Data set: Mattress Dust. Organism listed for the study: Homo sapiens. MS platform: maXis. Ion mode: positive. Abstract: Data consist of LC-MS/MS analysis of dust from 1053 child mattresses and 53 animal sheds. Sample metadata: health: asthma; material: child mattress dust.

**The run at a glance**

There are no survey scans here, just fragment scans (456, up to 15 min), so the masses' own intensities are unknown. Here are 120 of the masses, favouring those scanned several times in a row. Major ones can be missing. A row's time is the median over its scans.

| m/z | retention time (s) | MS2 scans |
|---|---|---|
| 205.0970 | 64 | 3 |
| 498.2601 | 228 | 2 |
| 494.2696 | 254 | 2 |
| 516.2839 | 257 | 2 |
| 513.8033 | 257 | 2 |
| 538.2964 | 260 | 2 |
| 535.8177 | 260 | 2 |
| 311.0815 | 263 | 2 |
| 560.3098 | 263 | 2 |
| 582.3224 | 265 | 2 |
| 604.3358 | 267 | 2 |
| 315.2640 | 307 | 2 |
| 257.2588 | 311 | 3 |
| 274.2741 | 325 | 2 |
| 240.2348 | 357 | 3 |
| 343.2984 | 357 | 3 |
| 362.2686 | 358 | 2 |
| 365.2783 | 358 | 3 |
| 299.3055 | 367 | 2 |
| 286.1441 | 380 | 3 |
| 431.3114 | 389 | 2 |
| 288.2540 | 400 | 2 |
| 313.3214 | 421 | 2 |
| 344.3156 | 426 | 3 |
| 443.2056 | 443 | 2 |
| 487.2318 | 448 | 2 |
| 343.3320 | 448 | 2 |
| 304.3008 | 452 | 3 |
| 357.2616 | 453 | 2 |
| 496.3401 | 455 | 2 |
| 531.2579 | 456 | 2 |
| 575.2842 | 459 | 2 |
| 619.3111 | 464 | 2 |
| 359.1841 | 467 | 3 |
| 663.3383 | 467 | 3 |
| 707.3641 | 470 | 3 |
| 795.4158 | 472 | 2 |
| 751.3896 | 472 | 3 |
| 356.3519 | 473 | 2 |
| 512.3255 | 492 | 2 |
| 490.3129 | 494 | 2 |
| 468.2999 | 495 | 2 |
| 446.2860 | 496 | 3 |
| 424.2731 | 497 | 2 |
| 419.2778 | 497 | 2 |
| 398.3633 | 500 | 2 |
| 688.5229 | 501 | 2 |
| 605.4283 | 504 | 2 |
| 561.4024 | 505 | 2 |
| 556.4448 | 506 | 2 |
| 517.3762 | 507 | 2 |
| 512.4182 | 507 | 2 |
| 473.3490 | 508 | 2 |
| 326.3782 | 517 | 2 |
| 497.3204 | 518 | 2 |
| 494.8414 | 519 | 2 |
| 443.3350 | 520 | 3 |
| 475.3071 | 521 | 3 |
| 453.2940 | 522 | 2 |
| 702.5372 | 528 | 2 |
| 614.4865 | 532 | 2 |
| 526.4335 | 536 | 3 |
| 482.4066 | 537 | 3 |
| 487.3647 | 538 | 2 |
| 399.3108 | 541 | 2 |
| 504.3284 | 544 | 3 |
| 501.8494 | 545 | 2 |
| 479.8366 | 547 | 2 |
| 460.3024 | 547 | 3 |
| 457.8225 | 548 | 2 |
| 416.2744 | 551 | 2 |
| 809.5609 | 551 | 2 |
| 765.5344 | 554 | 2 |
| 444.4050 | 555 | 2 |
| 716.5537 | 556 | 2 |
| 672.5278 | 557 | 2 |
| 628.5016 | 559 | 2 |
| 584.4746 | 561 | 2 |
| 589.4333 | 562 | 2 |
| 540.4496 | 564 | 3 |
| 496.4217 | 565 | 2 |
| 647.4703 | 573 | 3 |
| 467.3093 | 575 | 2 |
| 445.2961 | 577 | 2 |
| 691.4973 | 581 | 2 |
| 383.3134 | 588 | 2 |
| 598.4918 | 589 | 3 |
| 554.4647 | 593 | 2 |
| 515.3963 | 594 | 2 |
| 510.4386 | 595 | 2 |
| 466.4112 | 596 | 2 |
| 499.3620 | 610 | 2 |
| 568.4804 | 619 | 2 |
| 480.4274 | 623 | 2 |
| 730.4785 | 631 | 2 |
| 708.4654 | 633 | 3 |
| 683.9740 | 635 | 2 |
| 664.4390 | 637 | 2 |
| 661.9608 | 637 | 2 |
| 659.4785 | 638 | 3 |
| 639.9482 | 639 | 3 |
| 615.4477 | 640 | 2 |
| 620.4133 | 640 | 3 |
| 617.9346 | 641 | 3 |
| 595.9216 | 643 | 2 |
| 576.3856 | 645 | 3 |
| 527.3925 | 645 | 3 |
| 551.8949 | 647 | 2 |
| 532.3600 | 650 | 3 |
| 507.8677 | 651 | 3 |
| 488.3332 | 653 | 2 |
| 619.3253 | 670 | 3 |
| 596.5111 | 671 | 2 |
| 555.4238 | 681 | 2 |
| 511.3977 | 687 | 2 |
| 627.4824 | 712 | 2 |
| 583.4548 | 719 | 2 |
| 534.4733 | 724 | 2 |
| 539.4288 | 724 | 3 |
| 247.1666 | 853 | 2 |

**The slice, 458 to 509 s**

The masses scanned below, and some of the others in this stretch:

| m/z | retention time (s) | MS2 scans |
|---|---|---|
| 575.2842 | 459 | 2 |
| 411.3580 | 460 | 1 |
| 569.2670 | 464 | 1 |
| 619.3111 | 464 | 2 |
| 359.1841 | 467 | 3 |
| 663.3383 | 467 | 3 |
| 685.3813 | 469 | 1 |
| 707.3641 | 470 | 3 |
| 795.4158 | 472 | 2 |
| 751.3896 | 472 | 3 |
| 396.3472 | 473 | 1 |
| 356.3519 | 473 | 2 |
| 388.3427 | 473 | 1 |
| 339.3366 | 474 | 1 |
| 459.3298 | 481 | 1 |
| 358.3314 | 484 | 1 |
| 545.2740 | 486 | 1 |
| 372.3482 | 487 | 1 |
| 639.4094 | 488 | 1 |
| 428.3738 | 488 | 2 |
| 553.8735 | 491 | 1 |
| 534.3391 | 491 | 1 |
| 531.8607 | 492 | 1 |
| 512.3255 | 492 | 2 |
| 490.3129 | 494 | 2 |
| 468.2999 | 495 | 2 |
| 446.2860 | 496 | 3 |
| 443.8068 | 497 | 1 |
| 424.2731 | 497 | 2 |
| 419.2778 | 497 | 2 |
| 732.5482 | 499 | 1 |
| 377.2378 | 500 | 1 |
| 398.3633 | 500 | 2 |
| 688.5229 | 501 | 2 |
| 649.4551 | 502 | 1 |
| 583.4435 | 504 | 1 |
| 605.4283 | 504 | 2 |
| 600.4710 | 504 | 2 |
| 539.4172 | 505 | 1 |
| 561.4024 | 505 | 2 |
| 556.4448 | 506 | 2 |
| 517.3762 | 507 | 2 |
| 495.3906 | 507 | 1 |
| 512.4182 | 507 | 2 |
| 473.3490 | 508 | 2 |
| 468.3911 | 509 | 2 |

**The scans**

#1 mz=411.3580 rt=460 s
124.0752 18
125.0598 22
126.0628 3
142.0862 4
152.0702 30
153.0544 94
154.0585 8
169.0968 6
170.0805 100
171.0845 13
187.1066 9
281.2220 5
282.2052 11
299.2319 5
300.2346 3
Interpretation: Composition C24H47N2O3+; not identified further. Another ion of the same compound would help confirm this. Confidence 0.95.
Peak assignments:
124.0752 C7H10NO+
125.0598 C7H9O2+
152.0702 C8H10NO2+
153.0544 C8H9O3+
169.0968 C8H13N2O2+
170.0805 C8H12NO3+
187.1066 C8H15N2O3+
281.2220 C16H29N2O2+ (C8H18O lost)
282.2052 C16H28NO3+ (C8H19N lost)
299.2319 C16H31N2O3+ (C8H16 lost)

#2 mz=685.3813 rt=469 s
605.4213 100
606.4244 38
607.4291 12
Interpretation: C30H62NaO13S+; most likely C30H62O13S as [M+Na]+. No structure assigned. Confidence 0.78.
Candidates for C30H62O13S [M+Na]+, with the chance of each:
CCCCCCCCCCCCOCCOCCOCCOCCOCCOCCOCCOCCOCCOS(=O)(=O)O, p=48%
not listed, p=52%
Peak assignments:
605.4213 C30H62NaO10+ (SO3 lost)

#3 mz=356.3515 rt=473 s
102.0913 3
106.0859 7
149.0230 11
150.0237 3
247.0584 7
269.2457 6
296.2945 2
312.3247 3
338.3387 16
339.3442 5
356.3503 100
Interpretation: Best ion formula, uncertain: C22H46NO2+. Confidence 0.54.
Candidates for C22H45NO2 [M+H]+, with the chance of each:
n-oleyldiethanolamine, CCCCCCCCC=CCCCCCCCCN(CCO)CCO, p=40%
not listed, p=60%
Peak assignments:
102.0913 C5H12NO+
106.0859 C4H12NO2+
269.2457 C17H33O2+ (C5H13N lost)
296.2945 C19H38NO+ (C3H8O lost)
312.3247 C20H42NO+ (C2H4O lost)
338.3387 C22H44NO+ (H2O lost)
356.3503 C22H46NO2+ (precursor)

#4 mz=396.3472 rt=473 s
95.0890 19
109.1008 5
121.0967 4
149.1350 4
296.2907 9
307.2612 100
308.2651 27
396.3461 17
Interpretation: Best ion formula, uncertain: C24H46NO3+. Confidence 0.63.
Candidates for C24H46NO3 [M]+, with the chance of each:
CCCCCC=CCC=CCCCCCCCC(=O)OCC[N+](C)(C)CCO (in silico), p=16%
not listed, p=84%
Peak assignments:
109.1008 C8H13+
307.2612 C20H35O2+ (C4H11NO lost)
396.3461 C24H46NO3+ (precursor)

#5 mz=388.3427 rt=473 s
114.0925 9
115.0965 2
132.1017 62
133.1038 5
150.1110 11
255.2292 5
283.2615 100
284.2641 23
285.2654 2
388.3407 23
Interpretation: Likely 2-[bis(2-hydroxyethyl)amino]ethyl hexadecanoate, CCCCCCCCCCCCCCCC(=O)OCCN(CCO)CCO or a close isomer (C22H45NO4, [M+H]+). Confidence 0.71. Class: Fatty Acyls.
Peak assignments:
114.0925 C6H12NO+
132.1017 C6H14NO2+
150.1110 C6H16NO3+
255.2292 C16H31O2+ (C6H15NO2 lost)
283.2615 C18H35O2+ (C4H11NO2 lost)
388.3407 C22H46NO4+ (precursor)

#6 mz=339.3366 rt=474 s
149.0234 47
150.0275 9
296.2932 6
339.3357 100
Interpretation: Best ion formula, uncertain: C21H43N2O+. Another ion of the same compound would help confirm this.

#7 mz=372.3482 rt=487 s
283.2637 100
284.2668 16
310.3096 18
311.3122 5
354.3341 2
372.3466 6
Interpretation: C22H46NO3+; most likely C22H45NO3 as [M+H]+. No structure assigned. Confidence 0.82.
Candidates for C22H46NO3 [M]+, with the chance of each:
2-hexadecanoyloxyethyl-(2-hydroxyethyl)-dimethylazanium, CCCCCCCCCCCCCCCC(=O)OCC[N+](C)(C)CCO, p=11%
not listed, p=89%
Peak assignments:
283.2637 C18H35O2+ (C4H11NO lost)
310.3096 C20H40NO+ (C2H6O2 lost)
372.3466 C22H46NO3+ (precursor)

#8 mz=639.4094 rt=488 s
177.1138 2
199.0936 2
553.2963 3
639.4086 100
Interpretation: Tentatively Nonoxynol-9, CCCCCCCCCc1ccc(OCCOCCOCCOCCOCCOCCOCCOCCOCCO)cc1 or a related isomer (C33H60O10, [M+Na]+). Confidence 0.52.
Candidates for C33H60O10 [M+Na]+, with the chance of each:
Nonoxynol-9, CCCCCCCCCc1ccc(OCCOCCOCCOCCOCCOCCOCCOCCOCCO)cc1, p=48%
not listed, p=52%
Peak assignments:
199.0936 C8H16NaO4+
553.2963 C27H46NaO10+ (C6H14 lost)
639.4086 C33H60NaO10+ (precursor)

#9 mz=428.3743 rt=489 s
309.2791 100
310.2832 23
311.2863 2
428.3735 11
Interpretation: Tentatively CCCCCCCCC=CCCCCCCCC(=O)OCC[N+](C)(CCO)CCO or a related isomer (C25H50NO4, [M]+). Confidence 0.59.
Peak assignments:
309.2791 C20H37O2+ (C5H13NO2 lost)
428.3735 C25H50NO4+ (precursor)

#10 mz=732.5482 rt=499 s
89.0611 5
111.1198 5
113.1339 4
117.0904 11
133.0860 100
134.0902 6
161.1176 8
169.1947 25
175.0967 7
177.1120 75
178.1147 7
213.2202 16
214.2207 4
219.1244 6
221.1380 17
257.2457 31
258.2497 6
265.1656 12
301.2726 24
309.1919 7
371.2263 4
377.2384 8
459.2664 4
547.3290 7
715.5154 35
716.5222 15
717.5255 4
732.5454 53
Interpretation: Likely CCCCCCCCCCCCOCCOCCOCCOCCOCCOCCOCCOCCOCCOCCOCCOCCO or a close isomer (C36H74O13, [M+NH4]+). Confidence 0.74.
Peak assignments:
89.0611 C4H9O2+
113.1339 C8H17+
117.0904 C6H13O2+
161.1176 C8H17O3+
169.1947 C12H25+
175.0967 C8H15O4+
213.2202 C14H29O+
219.1244 C10H19O5+
221.1380 C10H21O5+
257.2457 C16H33O2+
265.1656 C12H25O6+
301.2726 C18H37O3+
309.1919 C14H29O7+
371.2263 C16H35O9+
547.3290 C24H51O13+ (C12H27N lost)
715.5154 C36H75O13+ (NH3 lost)
716.5222 C35H74NO13+ (CH4 lost)
732.5454 C36H78NO13+ (precursor)

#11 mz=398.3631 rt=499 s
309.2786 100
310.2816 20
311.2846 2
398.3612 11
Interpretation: Tentatively CCCCCCCCC=CCCCCCCCC(=O)OCC[N+](C)(C)CCO or a related isomer (C24H48NO3, [M]+). Confidence 0.58.
Peak assignments:
309.2786 C20H37O2+ (C4H11NO lost)
398.3612 C24H48NO3+ (precursor)

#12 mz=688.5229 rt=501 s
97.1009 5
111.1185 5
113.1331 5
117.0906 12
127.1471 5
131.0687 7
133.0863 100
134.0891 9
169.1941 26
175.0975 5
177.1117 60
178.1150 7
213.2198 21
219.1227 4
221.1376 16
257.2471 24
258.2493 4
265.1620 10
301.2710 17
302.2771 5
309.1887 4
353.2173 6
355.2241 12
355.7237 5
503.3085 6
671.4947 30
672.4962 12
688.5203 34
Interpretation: Tentatively CCCCCCCCCCCCOCCOCCOCCOCCOCCOCCOCCOCCOCCOCCOCCO or a related isomer (C34H70O12, [M+NH4]+). Confidence 0.61.
Peak assignments:
97.1009 C7H13+
111.1185 C8H15+
113.1331 C8H17+
117.0906 C6H13O2+
127.1471 C9H19+
131.0687 C6H11O3+
169.1941 C12H25+
175.0975 C8H15O4+
213.2198 C14H29O+
221.1376 C10H21O5+
257.2471 C16H33O2+
265.1620 C12H25O6+
301.2710 C18H37O3+
309.1887 C14H29O7+
353.2173 C16H33O8+
355.2241 C23H31O3+
503.3085 C22H47O12+ (C12H27N lost)
671.4947 C34H71O12+ (NH3 lost)
688.5203 C34H74NO12+ (precursor)

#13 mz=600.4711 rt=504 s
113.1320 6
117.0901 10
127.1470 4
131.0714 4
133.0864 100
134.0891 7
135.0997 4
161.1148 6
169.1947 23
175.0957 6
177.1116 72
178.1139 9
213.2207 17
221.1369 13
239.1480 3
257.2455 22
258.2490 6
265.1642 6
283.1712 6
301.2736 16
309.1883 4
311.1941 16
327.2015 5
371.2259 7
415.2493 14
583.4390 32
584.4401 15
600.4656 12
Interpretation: Tentatively Polidocanol, CCCCCCCCCCCCOCCOCCOCCOCCOCCOCCOCCOCCOCCO or a related isomer (C30H62O10, [M+NH4]+). Confidence 0.58. Class: Organooxygen compounds.
Peak assignments:
113.1320 C8H17+
117.0901 C6H13O2+
169.1947 C12H25+
175.0957 C8H15O4+
213.2207 C14H29O+
221.1369 C10H21O5+
257.2455 C16H33O2+
265.1642 C12H25O6+
283.1712 C19H23O2+
301.2736 C18H37O3+
327.2015 C14H31O8+
371.2259 C16H35O9+
415.2493 C18H39O10+ (C12H27N lost)
583.4390 C30H63O10+ (NH3 lost)
600.4656 C30H66NO10+ (precursor)

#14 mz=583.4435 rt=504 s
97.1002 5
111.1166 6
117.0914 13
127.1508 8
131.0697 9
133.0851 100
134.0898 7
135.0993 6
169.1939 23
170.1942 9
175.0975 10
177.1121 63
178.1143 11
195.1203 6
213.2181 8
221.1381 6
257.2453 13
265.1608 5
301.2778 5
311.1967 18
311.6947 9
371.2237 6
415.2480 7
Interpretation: Appears at about the same time as scan 13, and together they fit one molecule, C30H62O10, as [M+NH4]+ there and [M+H]+ here. Tentatively Polidocanol, CCCCCCCCCCCCOCCOCCOCCOCCOCCOCCOCCOCCOCCO or a related isomer (C30H62O10, [M+H]+). Confidence 0.69.
Peak assignments:
97.1002 C7H13+
111.1166 C8H15+
117.0914 C6H13O2+
131.0697 C6H11O3+
169.1939 C12H25+
175.0975 C8H15O4+
195.1203 C8H19O5+
221.1381 C10H21O5+
257.2453 C16H33O2+
265.1608 C19H21O+
311.1967 C21H27O2+
371.2237 C16H35O9+

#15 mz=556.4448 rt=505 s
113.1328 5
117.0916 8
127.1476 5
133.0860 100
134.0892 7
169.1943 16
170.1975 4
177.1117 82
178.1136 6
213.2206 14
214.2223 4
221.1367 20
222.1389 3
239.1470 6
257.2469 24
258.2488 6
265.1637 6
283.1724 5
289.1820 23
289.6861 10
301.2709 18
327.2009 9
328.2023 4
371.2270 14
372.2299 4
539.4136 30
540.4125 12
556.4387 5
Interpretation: Tentatively Octaethylene glycol monododecyl ether, CCCCCCCCCCCCOCCOCCOCCOCCOCCOCCOCCOCCO or a related isomer (C28H58O9, [M+NH4]+). Confidence 0.59. Class: Organooxygen compounds.
Peak assignments:
113.1328 C8H17+
117.0916 C6H13O2+
127.1476 C9H19+
169.1943 C12H25+
213.2206 C14H29O+
221.1367 C10H21O5+
239.1470 C10H23O6+
257.2469 C16H33O2+
265.1637 C12H25O6+
301.2709 C18H37O3+
327.2009 C14H31O8+
371.2270 C16H35O9+ (C12H27N lost)
539.4136 C28H59O9+ (NH3 lost)
540.4125 C27H58NO9+ (CH4 lost)
556.4387 C28H62NO9+ (precursor)

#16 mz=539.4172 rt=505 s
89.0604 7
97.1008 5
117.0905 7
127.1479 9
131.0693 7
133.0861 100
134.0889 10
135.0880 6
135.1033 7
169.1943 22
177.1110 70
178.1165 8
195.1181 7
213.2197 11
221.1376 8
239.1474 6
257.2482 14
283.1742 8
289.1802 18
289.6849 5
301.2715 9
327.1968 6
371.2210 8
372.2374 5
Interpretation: Appears at about the same time as scan 15, and together they fit one molecule, C28H58O9, as [M+NH4]+ there and [M+H]+ here. That would make the ion C28H59O9+.
Candidates for C28H58O9 [M+H]+, with the chance of each:
Octaethylene glycol monododecyl ether, CCCCCCCCCCCCOCCOCCOCCOCCOCCOCCOCCOCCO, p=55%
CC(C)CC(C)CC(CC(C)C)OCCOCCOCCOCCOCCOCCOCCOCCO, p=6%
not listed, p=39%
Peak assignments:
89.0604 C4H9O2+
97.1008 C7H13+
117.0905 C6H13O2+
127.1479 C9H19+
131.0693 C6H11O3+
135.1033 C6H15O3+
169.1943 C12H25+
195.1181 C15H15+
213.2197 C14H29O+
221.1376 C10H21O5+
239.1474 C10H23O6+
257.2482 C16H33O2+
283.1742 C12H27O7+
289.1802 C18H25O3+
301.2715 C18H37O3+

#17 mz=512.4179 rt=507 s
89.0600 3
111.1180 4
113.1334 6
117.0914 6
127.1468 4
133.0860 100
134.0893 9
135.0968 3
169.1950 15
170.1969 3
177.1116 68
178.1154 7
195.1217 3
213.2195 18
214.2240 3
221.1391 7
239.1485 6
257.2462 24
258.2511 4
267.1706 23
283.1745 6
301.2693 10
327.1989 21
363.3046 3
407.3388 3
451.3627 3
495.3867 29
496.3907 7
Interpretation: Best ion formula, uncertain: C26H58NO8+. Confidence 0.89.
Peak assignments:
113.1334 C8H17+
117.0914 C6H13O2+
169.1950 C12H25+
213.2195 C14H29O+
221.1391 C10H21O5+
239.1485 C10H23O6+
257.2462 C16H33O2+
283.1745 C12H27O7+
327.1989 C14H31O8+ (C12H27N lost)
495.3867 C26H55O8+ (NH3 lost)

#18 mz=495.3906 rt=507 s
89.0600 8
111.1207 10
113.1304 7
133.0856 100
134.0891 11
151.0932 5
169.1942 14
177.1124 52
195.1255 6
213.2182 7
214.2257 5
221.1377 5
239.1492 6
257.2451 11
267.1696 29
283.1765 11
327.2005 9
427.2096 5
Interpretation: C26H55O8+; most likely C26H54O8 as [M+H]+. No structure assigned. Confidence 0.74.
Candidates for C26H54O8 [M+H]+, with the chance of each:
Dodecylheptaglycol, CCCCCCCCCCCCOCCOCCOCCOCCOCCOCCOCCO, p=43%
not listed, p=57%
Peak assignments:
89.0600 C4H9O2+
169.1942 C12H25+
221.1377 C10H21O5+
239.1492 C10H23O6+
257.2451 C16H33O2+
283.1765 C12H27O7+
327.2005 C14H31O8+ (C12H24 lost)

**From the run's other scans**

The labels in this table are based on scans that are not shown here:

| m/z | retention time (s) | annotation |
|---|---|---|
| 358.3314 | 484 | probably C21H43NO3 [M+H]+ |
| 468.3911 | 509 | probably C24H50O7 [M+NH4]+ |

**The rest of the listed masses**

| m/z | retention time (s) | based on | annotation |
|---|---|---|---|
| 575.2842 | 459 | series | probably a PEG-type polymer or detergent, one of a series 44.026 Da apart in neutral mass |
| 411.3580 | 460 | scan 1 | probably C24H47N2O3+ |
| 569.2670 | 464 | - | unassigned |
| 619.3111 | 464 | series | probably a PEG-type polymer or detergent, one of a series 44.026 Da apart in neutral mass |
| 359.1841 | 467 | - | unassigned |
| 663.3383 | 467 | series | probably a PEG-type polymer or detergent, one of a series 44.026 Da apart in neutral mass |
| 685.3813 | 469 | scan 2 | probably C30H62O13S [M+Na]+ |
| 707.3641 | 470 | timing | probably [M+2Na-H]+ of the molecule that gives 685.3813 (C30H62O13S) |
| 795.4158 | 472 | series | probably a PEG-type polymer or detergent, one of a series 44.026 Da apart in neutral mass |
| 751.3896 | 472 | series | probably a PEG-type polymer or detergent, one of a series 44.026 Da apart in neutral mass |
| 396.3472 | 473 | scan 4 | tentatively C24H46NO3+ |
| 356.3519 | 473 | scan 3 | tentatively C22H46NO2+ |
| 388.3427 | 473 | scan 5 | likely 2-[bis(2-hydroxyethyl)amino]ethyl hexadecanoate or an isomer, C22H45NO4 [M+H]+, usually a lab contaminant |
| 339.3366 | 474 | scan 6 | tentatively C21H43N2O+ |
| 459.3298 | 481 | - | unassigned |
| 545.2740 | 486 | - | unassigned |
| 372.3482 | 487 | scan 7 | probably C22H45NO3 [M+H]+ |
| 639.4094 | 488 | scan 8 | tentatively Nonoxynol-9 or an isomer, C33H60O10 [M+Na]+, usually a lab contaminant |
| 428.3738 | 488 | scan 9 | tentatively CCCCCCCCC=CCCCCCCCC(=O)OCC[N+](C)(CCO)CCO or an isomer, C25H50NO4 [M]+, usually a lab contaminant |
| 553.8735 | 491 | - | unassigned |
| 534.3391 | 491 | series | probably a PEG-type polymer or detergent, one of a series 44.026 Da apart in neutral mass |
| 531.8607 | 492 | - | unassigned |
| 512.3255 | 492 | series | probably a PEG-type polymer or detergent, one of a series 44.026 Da apart in neutral mass |
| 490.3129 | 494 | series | probably a PEG-type polymer or detergent, one of a series 44.026 Da apart in neutral mass |
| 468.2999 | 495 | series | probably a PEG-type polymer or detergent, one of a series 44.026 Da apart in neutral mass |
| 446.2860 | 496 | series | probably a PEG-type polymer or detergent, one of a series 44.026 Da apart in neutral mass |
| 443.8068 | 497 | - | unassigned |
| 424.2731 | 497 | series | probably a PEG-type polymer or detergent, one of a series 44.026 Da apart in neutral mass |
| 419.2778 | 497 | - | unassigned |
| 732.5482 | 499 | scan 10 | likely CCCCCCCCCCCCOCCOCCOCCOCCOCCOCCOCCOCCOCCOCCOCCOCCO or an isomer, C36H74O13 [M+NH4]+, usually a lab contaminant |
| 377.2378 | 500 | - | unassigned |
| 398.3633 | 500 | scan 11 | tentatively CCCCCCCCC=CCCCCCCCC(=O)OCC[N+](C)(C)CCO or an isomer, C24H48NO3 [M]+, usually a lab contaminant |
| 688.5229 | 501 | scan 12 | tentatively CCCCCCCCCCCCOCCOCCOCCOCCOCCOCCOCCOCCOCCOCCOCCO or an isomer, C34H70O12 [M+NH4]+, usually a lab contaminant |
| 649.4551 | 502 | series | probably a PEG-type polymer or detergent, one of a series 44.026 Da apart in neutral mass |
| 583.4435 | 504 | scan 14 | tentatively Polidocanol or an isomer, C30H62O10 [M+H]+, usually a lab contaminant |
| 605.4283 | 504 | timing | probably [M+Na]+ of the molecule that gives 583.4435 (tentatively Polidocanol or an isomer), usually a lab contaminant |
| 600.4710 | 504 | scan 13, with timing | probably [M+NH4]+ of the molecule that gives 583.4435 (tentatively Polidocanol or an isomer), usually a lab contaminant |
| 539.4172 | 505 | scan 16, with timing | probably [M+H]+ of the molecule that gives 556.4448 (tentatively Octaethylene glycol monododecyl ether or an isomer), usually a lab contaminant |
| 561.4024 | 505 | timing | probably [M+Na]+ of the molecule that gives 556.4448 (tentatively Octaethylene glycol monododecyl ether or an isomer), usually a lab contaminant |
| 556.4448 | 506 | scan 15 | tentatively Octaethylene glycol monododecyl ether or an isomer, C28H58O9 [M+NH4]+, usually a lab contaminant |
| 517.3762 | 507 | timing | probably [M+Na]+ of the molecule that gives 495.3906 (C26H54O8) |
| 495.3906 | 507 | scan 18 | probably C26H54O8 [M+H]+ |
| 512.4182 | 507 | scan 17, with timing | probably [M+NH4]+ of the molecule that gives 495.3906 (C26H54O8) |
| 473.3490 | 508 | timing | probably [M+Na]+ of the molecule that gives 468.3911 (C24H50O7) |

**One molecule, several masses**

- At 469 s, 2 masses probably come from one molecule, C30H62O13S: 685.3813 [M+Na]+ and 707.3641 [M+2Na-H]+.
- At 504 s, 3 masses probably come from one molecule, tentatively Polidocanol or an isomer (C30H62O10), usually a lab contaminant: 583.4435 [M+H]+, 605.4283 [M+Na]+ and 600.4710 [M+NH4]+.
- At 506 s, 3 masses probably come from one molecule, tentatively Octaethylene glycol monododecyl ether or an isomer (C28H58O9), usually a lab contaminant: 556.4448 [M+NH4]+, 539.4172 [M+H]+ and 561.4024 [M+Na]+.
- At 507 s, 3 masses probably come from one molecule, C26H54O8: 495.3906 [M+H]+, 517.3762 [M+Na]+ and 512.4182 [M+NH4]+.
- At 509 s, 2 masses probably come from one molecule, C24H50O7: 468.3911 [M+NH4]+ and 473.3490 [M+Na]+.